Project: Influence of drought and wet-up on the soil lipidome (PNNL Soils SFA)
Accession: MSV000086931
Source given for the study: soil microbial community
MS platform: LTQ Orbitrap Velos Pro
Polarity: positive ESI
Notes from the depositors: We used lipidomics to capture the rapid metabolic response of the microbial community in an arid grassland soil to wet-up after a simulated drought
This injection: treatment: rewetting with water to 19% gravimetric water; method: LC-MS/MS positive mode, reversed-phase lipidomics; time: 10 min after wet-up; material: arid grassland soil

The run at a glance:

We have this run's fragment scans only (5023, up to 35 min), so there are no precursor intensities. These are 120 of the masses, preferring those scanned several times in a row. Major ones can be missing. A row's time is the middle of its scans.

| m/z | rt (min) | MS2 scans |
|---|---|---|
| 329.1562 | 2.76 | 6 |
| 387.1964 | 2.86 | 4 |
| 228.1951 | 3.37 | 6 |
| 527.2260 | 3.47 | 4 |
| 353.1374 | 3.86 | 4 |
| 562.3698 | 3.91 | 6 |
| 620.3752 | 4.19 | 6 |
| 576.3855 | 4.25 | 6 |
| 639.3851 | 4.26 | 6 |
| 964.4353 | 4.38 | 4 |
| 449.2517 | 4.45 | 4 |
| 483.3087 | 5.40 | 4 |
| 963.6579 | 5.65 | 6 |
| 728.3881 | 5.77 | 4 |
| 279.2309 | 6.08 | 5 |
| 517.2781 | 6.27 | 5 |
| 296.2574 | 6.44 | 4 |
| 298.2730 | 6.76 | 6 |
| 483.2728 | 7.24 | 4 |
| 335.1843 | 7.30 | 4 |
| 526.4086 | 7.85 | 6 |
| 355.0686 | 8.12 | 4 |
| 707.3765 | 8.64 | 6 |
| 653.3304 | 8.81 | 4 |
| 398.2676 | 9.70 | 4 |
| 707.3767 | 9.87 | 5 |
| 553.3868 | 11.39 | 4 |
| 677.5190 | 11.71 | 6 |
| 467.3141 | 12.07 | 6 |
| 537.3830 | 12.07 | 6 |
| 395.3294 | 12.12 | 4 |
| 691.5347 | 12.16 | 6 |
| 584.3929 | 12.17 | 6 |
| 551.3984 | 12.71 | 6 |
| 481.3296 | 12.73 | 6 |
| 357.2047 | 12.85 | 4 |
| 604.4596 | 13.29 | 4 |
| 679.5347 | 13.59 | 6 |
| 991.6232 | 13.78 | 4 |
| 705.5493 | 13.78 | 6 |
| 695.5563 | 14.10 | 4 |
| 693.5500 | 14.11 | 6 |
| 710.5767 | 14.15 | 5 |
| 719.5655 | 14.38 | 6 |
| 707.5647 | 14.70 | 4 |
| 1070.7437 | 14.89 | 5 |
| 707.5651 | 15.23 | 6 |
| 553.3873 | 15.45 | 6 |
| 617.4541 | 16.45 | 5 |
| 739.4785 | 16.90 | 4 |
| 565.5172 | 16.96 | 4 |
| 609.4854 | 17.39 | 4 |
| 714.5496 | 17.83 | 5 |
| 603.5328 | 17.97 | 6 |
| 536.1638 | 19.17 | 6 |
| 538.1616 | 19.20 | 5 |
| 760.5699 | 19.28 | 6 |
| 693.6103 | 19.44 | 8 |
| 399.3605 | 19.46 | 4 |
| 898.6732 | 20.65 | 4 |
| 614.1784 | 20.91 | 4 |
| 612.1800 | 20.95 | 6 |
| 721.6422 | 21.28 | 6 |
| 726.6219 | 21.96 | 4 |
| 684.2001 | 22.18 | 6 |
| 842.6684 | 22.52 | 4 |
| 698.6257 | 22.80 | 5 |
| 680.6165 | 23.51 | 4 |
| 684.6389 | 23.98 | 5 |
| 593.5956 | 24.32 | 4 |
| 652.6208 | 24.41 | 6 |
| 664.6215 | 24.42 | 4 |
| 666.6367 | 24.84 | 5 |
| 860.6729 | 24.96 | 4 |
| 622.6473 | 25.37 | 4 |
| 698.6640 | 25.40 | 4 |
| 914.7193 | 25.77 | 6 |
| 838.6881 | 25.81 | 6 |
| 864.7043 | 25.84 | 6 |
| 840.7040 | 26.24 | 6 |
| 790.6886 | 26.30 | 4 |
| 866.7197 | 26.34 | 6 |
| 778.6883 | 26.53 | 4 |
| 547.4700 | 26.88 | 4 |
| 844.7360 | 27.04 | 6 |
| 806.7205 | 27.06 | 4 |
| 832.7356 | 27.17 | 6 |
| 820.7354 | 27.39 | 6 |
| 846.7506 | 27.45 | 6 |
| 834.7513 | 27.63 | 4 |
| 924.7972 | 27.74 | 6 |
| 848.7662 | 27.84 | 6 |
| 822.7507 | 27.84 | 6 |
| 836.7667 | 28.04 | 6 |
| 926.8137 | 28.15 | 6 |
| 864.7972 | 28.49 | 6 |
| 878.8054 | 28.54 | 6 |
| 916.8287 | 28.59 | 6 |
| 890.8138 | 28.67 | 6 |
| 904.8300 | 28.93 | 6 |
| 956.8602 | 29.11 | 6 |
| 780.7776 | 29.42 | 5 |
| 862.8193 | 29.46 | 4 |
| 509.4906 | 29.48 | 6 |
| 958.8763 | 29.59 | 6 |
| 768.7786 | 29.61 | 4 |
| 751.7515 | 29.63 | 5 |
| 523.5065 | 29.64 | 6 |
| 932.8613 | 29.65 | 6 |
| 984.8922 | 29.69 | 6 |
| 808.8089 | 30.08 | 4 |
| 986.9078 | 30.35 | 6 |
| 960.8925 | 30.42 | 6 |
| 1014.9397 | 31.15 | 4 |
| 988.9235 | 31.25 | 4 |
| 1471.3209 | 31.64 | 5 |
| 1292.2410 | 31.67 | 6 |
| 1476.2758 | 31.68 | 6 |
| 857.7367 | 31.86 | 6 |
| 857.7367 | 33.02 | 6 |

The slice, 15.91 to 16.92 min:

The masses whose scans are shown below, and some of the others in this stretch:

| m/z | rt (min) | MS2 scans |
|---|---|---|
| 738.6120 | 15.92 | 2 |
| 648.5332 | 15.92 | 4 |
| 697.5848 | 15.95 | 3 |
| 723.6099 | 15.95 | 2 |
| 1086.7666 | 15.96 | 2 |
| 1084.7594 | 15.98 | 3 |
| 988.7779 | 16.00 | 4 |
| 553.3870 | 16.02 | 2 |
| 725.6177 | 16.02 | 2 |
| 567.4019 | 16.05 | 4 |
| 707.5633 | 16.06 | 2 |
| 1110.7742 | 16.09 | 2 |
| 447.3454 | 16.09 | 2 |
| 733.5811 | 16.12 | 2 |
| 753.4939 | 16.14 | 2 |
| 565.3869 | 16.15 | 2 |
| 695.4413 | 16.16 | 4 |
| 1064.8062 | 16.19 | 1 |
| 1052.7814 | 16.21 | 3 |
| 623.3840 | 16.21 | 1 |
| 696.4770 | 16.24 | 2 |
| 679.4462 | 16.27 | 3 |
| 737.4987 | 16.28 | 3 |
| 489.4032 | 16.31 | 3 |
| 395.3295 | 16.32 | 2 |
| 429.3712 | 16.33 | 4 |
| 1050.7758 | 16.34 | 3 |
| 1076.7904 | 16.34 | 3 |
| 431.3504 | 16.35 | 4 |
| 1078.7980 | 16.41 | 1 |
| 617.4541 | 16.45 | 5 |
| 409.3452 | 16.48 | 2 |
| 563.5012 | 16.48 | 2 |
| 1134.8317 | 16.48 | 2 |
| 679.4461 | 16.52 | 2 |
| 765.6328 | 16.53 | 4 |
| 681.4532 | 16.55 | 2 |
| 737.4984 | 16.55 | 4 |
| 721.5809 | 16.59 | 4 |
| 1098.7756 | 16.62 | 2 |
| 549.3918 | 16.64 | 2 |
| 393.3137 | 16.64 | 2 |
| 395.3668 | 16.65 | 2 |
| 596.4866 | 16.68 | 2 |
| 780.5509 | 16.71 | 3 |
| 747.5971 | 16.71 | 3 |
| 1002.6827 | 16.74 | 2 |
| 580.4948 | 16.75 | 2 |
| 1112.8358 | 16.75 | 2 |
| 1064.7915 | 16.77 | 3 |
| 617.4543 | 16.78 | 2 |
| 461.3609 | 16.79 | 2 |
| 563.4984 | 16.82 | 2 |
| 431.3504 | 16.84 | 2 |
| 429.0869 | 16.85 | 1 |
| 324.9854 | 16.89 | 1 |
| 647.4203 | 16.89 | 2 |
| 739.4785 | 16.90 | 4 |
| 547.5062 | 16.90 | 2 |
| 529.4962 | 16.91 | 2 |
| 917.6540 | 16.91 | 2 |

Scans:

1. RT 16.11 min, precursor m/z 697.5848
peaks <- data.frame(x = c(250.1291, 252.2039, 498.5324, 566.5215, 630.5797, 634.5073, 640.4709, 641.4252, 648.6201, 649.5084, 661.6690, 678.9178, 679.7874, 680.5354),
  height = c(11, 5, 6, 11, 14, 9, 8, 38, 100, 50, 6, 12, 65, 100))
Reads as inorganic or metal-containing ion. This scan alone may not settle the call.

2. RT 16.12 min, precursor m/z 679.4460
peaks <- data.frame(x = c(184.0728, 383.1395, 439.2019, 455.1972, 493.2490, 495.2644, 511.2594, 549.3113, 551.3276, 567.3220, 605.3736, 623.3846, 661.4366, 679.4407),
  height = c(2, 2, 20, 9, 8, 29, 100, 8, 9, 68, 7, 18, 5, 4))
Best ion formula, uncertain: C42H64O5P+.
Peak assignments:
  439.2019 = C26H32O4P+
  455.1972 = C26H32O5P+
  493.2490 = C30H38O4P+
  495.2644 = C30H40O4P+
  511.2594 = C30H40O5P+
  549.3113 = C34H46O4P+
  551.3276 = C34H48O4P+
  567.3220 = C34H48O5P+
  605.3736 = C38H54O4P+
  623.3846 = C38H56O5P+
  661.4366 = C42H62O4P+
  679.4407 = precursor
Structure candidates for C42H63O5P [M+H]+, most likely first:
  14% CC(C)(C)c1ccc(OP(=O)(Oc2ccc(C(C)(C)C)cc2C(C)(C)C)Oc2ccc(C(C)(C)CO)cc2C(C)(C)C)c(C(C)(C)C)c1 (in silico)
  86% something else

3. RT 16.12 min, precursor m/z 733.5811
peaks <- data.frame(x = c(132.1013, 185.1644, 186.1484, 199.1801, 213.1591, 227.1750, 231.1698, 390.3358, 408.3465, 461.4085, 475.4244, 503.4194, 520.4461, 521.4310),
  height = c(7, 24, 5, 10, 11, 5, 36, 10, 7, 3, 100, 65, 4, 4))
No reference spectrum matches. Ranked ion formulas (unconfirmed): C40H82N2O7P+, score 0.49; C42H77N4O6+, score 0.11. Small ions: 132.1013 C6H14NO2+.

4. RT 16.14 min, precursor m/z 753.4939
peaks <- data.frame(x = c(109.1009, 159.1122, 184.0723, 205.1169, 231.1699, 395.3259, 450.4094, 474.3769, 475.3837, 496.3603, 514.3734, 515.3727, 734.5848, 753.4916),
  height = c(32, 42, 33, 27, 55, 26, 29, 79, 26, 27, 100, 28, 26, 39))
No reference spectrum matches. Formula: undetermined. Small ions: 159.1122 C7H15N2O2+, 109.1009 C8H13+.

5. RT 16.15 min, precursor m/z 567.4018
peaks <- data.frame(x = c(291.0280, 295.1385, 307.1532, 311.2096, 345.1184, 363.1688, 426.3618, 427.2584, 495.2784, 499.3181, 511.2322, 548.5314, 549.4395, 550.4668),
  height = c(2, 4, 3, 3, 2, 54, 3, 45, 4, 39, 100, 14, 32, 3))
Best ion formula, uncertain: C36H55O5+. This scan alone may not settle the call. Some main peaks are unassigned, so the spectrum may be mixed.

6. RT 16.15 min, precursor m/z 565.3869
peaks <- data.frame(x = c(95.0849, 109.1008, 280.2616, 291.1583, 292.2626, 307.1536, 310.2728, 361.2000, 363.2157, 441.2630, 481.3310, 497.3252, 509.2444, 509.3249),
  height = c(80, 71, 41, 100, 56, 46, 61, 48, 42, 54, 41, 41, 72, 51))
C36H53O5+; most likely C36H52O5 as [M+H]+. No structure assigned.
Peak assignments:
  95.0849 = C7H11+
  109.1008 = C8H13+
  291.1583 = C17H23O4+
  307.1536 = C17H23O5+
  361.2000 = C21H29O5+
  363.2157 = C21H31O5+
  441.2630 = C27H37O5+
  481.3310 = C31H45O4+
  497.3252 = C31H45O5+
  509.3249 = C32H45O5+

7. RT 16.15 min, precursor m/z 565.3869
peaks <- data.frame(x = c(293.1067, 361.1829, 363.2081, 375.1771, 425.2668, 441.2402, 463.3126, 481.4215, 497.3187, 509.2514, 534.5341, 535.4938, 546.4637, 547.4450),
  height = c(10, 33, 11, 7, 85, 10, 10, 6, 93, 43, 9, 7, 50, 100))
Best ion formula, uncertain: C36H53O5+. This scan alone may not settle the call. Some main peaks are unassigned, so the spectrum may be mixed.

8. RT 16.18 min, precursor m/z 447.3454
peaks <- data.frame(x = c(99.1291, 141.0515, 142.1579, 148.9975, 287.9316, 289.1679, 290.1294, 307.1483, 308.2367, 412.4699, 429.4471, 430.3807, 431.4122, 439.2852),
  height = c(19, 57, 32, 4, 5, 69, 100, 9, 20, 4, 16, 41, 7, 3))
Best ion formula, uncertain: C28H47O4+. This scan alone may not settle the call. Some main peaks are unassigned, so the spectrum may be mixed.

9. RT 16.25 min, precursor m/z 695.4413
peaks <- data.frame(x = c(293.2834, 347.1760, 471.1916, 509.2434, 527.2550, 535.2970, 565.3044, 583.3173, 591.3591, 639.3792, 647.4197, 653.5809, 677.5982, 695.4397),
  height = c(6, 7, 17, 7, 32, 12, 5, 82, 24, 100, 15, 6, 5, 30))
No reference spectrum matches. Ranked ion formulas (unconfirmed): C42H64O6P+, score 0.18. Precursor loses C4H8 to 639.3792.

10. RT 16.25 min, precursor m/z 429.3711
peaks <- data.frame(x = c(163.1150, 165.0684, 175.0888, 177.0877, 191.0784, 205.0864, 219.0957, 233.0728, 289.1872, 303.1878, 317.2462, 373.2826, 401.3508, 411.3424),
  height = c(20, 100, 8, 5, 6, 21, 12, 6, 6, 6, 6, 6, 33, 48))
Best ion formula, uncertain: C29H49O2+. Some main peaks are unassigned, so the spectrum may be mixed.

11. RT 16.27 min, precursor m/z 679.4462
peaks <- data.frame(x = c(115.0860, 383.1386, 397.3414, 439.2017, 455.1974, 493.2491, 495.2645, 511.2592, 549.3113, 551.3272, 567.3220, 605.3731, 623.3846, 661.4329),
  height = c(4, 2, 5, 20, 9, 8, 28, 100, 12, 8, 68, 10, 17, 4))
Best ion formula, uncertain: C42H64O5P+.
Peak assignments:
  439.2017 = C26H32O4P+
  455.1974 = C26H32O5P+
  493.2491 = C30H38O4P+
  495.2645 = C30H40O4P+
  511.2592 = C30H40O5P+
  549.3113 = C34H46O4P+
  551.3272 = C34H48O4P+
  567.3220 = C34H48O5P+
  605.3731 = C38H54O4P+
  623.3846 = C38H56O5P+
  661.4329 = C42H62O4P+
Structure candidates for C42H63O5P [M+H]+, most likely first:
  14% CC(C)(C)c1ccc(OP(=O)(Oc2ccc(C(C)(C)C)cc2C(C)(C)C)Oc2ccc(C(C)(C)CO)cc2C(C)(C)C)c(C(C)(C)C)c1 (in silico)
  86% something else

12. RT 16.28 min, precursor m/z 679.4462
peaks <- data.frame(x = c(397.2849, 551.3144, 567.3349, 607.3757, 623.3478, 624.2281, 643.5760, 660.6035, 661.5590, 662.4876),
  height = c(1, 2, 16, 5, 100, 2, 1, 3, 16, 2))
Best ion formula, uncertain: C42H64O5P+. This scan alone may not settle the call. Some main peaks are unassigned, so the spectrum may be mixed.

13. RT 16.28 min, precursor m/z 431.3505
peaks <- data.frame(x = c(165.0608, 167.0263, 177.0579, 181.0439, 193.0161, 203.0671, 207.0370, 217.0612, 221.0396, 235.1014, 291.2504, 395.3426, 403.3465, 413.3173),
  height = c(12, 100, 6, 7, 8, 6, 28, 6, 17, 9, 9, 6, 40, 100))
Best ion formula, uncertain: C28H47O3+. This scan alone may not settle the call. Some main peaks are unassigned, so the spectrum may be mixed.

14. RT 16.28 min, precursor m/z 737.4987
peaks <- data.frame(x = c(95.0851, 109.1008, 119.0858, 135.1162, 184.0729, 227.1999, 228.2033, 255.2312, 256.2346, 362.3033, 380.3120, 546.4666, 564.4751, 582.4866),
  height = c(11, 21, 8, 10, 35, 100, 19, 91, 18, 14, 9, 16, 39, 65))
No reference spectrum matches. Formula: undetermined. Small ions: 135.1162 C10H15+, 119.0858 C9H11+, 109.1008 C8H13+, 95.0851 C7H11+.

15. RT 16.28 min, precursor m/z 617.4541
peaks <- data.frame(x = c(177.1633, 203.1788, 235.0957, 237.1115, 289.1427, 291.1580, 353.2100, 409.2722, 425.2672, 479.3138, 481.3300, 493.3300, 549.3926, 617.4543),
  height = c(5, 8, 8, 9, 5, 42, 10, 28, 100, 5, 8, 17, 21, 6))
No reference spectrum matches. Ranked ion formulas (unconfirmed): C41H61O4+, score 0.87. If right, neutral C41H60O4, [M+H]+. If C41H61O4+: fragment formulas: 549.3926 C36H53O4+, 493.3300 C32H45O4+, 481.3300 C31H45O4+, 479.3138 C31H43O4+, 425.2672 C27H37O4+, 409.2722 C27H37O3+, 353.2100 C23H29O3+, 291.1580 C17H23O4+, 289.1427 C17H21O4+, 237.1115 C13H17O4+, 235.0957 C13H15O4+, 203.1788 C15H23+, 177.1633 C13H21+. Precursor loses C5H8 to 549.3926.

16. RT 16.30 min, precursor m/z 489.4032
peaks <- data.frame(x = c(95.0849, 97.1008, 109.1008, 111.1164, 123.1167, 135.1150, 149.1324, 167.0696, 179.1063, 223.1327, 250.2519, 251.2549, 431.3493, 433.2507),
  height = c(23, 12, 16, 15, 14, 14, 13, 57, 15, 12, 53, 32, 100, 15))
Best ion formula, uncertain: C30H53N2O3+. This scan alone may not settle the call.
Peak assignments:
  95.0849 = C7H11+
  97.1008 = C7H13+
  109.1008 = C8H13+
  111.1164 = C8H15+
  123.1167 = C9H15+
  149.1324 = C11H17+
  167.0696 = C9H11O3+
  179.1063 = C11H15O2+
  223.1327 = C13H19O3+
  250.2519 = C17H32N+
  431.3493 = C28H47O3+

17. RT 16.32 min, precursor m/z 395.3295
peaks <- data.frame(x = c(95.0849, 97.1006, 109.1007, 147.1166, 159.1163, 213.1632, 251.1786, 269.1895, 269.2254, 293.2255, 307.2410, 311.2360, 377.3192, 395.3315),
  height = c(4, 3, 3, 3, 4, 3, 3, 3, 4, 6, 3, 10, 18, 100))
Composition C28H43O+; not identified further. Class: Steroids and steroid derivatives.
Peak assignments:
  95.0849 = C7H11+
  97.1006 = C7H13+
  109.1007 = C8H13+
  147.1166 = C11H15+
  159.1163 = C12H15+
  213.1632 = C16H21+
  251.1786 = C19H23+
  269.1895 = C19H25O+
  269.2254 = C20H29+
  293.2255 = C22H29+
  307.2410 = C23H31+
  311.2360 = C22H31O+
  377.3192 = C28H41+
  395.3315 = precursor

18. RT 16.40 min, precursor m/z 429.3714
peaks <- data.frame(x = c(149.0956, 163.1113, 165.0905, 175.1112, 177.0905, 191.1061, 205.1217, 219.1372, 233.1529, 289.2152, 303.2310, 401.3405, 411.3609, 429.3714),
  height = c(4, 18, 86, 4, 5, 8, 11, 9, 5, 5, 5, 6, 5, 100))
Composition C29H49O2+; not identified further.
Peak assignments:
  149.0956 = C10H13O+
  163.1113 = C11H15O+
  165.0905 = C10H13O2+
  175.1112 = C12H15O+
  177.0905 = C11H13O2+
  191.1061 = C12H15O2+
  205.1217 = C13H17O2+
  219.1372 = C14H19O2+
  233.1529 = C15H21O2+
  289.2152 = C19H29O2+
  303.2310 = C20H31O2+
  401.3405 = C27H45O2+
  411.3609 = C29H47O+
  429.3714 = precursor

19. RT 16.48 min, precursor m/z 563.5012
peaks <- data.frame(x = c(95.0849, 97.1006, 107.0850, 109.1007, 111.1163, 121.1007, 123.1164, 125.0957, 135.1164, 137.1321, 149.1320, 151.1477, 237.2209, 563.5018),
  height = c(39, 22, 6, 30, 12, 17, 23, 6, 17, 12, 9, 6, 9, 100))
Composition C36H67O4+; not identified further. Class: Glycerolipids.
Peak assignments:
  95.0849 = C7H11+
  97.1006 = C7H13+
  107.0850 = C8H11+
  109.1007 = C8H13+
  111.1163 = C8H15+
  121.1007 = C9H13+
  123.1164 = C9H15+
  125.0957 = C8H13O+
  135.1164 = C10H15+
  137.1321 = C10H17+
  149.1320 = C11H17+
  151.1477 = C11H19+
  237.2209 = C16H29O+
  563.5018 = precursor

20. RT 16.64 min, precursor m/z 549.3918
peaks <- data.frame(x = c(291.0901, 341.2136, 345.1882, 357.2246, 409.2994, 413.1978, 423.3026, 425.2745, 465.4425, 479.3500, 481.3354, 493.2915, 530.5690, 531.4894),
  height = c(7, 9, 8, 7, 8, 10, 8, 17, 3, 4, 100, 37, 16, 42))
Best ion formula, uncertain: C36H53O4+. This scan alone may not settle the call.

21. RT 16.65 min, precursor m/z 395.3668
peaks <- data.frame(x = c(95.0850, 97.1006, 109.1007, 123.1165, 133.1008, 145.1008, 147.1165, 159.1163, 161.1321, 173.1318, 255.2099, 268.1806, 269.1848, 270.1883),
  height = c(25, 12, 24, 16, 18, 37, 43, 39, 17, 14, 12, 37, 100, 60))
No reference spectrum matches. Formula: undetermined. Small ions: 173.1318 C13H17+, 161.1321 C12H17+, 159.1163 C12H15+, 147.1165 C11H15+, 145.1008 C11H13+, 133.1008 C10H13+, 123.1165 C9H15+, 109.1007 C8H13+, 97.1006 C7H13+, 95.0850 C7H11+.

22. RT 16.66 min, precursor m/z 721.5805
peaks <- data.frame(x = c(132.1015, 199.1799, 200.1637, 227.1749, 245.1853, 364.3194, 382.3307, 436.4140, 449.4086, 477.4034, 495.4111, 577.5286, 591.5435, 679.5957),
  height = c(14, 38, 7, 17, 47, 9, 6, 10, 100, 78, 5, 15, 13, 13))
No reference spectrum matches. Ranked ion formulas (unconfirmed): C41H77N4O6+, score 0.08. Small ions: 132.1015 C6H14NO2+.

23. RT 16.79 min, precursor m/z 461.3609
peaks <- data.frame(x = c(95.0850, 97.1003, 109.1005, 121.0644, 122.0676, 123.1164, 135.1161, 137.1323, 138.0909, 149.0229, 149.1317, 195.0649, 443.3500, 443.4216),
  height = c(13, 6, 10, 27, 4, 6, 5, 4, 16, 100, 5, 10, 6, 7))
Composition C29H49O4+; not identified further.
Peak assignments:
  95.0850 = C7H11+
  97.1003 = C7H13+
  109.1005 = C8H13+
  121.0644 = C8H9O+
  123.1164 = C9H15+
  135.1161 = C10H15+
  137.1323 = C10H17+
  149.0229 = C8H5O3+
  149.1317 = C11H17+
  195.0649 = C10H11O4+
  443.3500 = C29H47O3+

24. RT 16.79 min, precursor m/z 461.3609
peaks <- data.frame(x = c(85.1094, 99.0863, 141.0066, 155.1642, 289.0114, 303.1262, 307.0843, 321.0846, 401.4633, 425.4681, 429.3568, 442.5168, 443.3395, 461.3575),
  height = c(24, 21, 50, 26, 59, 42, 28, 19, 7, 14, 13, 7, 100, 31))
Composition C29H49O4+; not identified further. This scan alone may not settle the call. Some main peaks are unassigned, so the spectrum may be mixed.

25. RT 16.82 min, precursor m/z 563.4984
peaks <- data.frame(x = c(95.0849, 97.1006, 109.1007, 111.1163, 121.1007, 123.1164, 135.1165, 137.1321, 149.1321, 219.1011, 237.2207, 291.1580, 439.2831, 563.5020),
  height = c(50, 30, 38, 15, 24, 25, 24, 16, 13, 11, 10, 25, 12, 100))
Best ion formula, uncertain: C36H67O4+.
Peak assignments:
  95.0849 = C7H11+
  97.1006 = C7H13+
  109.1007 = C8H13+
  111.1163 = C8H15+
  121.1007 = C9H13+
  123.1164 = C9H15+
  135.1165 = C10H15+
  137.1321 = C10H17+
  149.1321 = C11H17+
  237.2207 = C16H29O+
  563.5020 = precursor

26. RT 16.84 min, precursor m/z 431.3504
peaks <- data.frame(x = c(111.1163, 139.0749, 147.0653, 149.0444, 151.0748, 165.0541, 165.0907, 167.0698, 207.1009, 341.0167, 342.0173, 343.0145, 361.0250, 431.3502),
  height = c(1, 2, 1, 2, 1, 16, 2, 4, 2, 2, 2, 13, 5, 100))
Best ion formula, uncertain: C28H47O3+. The call may need more than this one scan.

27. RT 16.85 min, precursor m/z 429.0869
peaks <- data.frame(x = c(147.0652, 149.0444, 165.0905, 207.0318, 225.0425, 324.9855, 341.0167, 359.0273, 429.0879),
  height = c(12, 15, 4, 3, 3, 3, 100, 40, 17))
Reads as siloxane background ion.

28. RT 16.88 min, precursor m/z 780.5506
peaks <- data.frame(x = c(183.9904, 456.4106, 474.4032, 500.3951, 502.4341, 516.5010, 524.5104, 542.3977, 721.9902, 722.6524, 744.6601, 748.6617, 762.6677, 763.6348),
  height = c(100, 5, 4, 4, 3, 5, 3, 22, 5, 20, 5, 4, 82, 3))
Composition C44H79NO8P+; not identified further. This scan alone may not settle the call.

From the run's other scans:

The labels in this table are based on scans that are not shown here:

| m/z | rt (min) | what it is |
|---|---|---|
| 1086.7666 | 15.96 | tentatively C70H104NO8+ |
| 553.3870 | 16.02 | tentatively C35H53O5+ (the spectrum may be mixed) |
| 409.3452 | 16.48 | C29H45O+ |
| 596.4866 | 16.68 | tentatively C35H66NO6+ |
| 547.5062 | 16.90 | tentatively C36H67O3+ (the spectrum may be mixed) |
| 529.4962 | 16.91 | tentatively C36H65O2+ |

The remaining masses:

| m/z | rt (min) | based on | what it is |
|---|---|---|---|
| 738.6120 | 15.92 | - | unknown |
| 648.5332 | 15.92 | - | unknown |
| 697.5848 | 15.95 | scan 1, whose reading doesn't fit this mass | unknown |
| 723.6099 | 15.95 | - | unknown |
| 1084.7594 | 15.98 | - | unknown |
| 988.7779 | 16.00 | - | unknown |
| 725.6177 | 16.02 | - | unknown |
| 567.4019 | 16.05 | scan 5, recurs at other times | tentatively C36H55O5+ (the spectrum may be mixed) (perhaps background, or a peak's tail) |
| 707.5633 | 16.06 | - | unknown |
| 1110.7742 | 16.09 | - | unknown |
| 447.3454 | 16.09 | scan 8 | tentatively C28H47O4+ (the spectrum may be mixed) |
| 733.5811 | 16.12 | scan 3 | unknown |
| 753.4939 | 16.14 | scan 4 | unknown |
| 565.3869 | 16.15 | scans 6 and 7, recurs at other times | probably C36H52O5 [M+H]+ (perhaps background, or a peak's tail) |
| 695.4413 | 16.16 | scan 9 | unknown |
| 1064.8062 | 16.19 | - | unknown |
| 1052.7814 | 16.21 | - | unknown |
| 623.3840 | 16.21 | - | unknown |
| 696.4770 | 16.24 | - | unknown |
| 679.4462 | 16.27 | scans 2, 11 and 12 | tentatively C42H64O5P+ |
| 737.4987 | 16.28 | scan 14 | unknown |
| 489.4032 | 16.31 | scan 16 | tentatively C30H53N2O3+ |
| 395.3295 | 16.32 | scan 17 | C28H43O+ |
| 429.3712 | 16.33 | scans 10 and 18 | tentatively C29H49O2+ (the spectrum may be mixed) |
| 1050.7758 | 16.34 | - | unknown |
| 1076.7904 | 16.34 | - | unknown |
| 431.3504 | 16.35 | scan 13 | tentatively C28H47O3+ (the spectrum may be mixed) |
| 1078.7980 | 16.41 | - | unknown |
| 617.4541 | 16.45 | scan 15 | unknown |
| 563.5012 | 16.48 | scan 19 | C36H67O4+ |
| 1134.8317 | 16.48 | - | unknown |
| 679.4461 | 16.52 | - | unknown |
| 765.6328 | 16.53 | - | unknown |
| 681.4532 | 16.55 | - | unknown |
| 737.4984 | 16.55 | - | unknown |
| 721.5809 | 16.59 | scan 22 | unknown |
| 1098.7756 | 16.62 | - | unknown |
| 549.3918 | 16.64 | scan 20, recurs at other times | tentatively C36H53O4+ (perhaps background, or a peak's tail) |
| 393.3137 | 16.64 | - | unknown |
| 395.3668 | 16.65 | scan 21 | unknown |
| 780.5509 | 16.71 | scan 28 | probably C44H79NO8P+ |
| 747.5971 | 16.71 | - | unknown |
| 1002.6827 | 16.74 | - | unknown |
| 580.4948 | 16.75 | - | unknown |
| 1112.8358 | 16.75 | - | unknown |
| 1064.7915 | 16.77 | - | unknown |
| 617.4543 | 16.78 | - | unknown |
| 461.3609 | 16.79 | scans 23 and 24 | C29H49O4+ |
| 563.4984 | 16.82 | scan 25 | tentatively C36H67O4+ |
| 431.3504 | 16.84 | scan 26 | tentatively C28H47O3+ |
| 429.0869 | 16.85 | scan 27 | probably a siloxane background ion |
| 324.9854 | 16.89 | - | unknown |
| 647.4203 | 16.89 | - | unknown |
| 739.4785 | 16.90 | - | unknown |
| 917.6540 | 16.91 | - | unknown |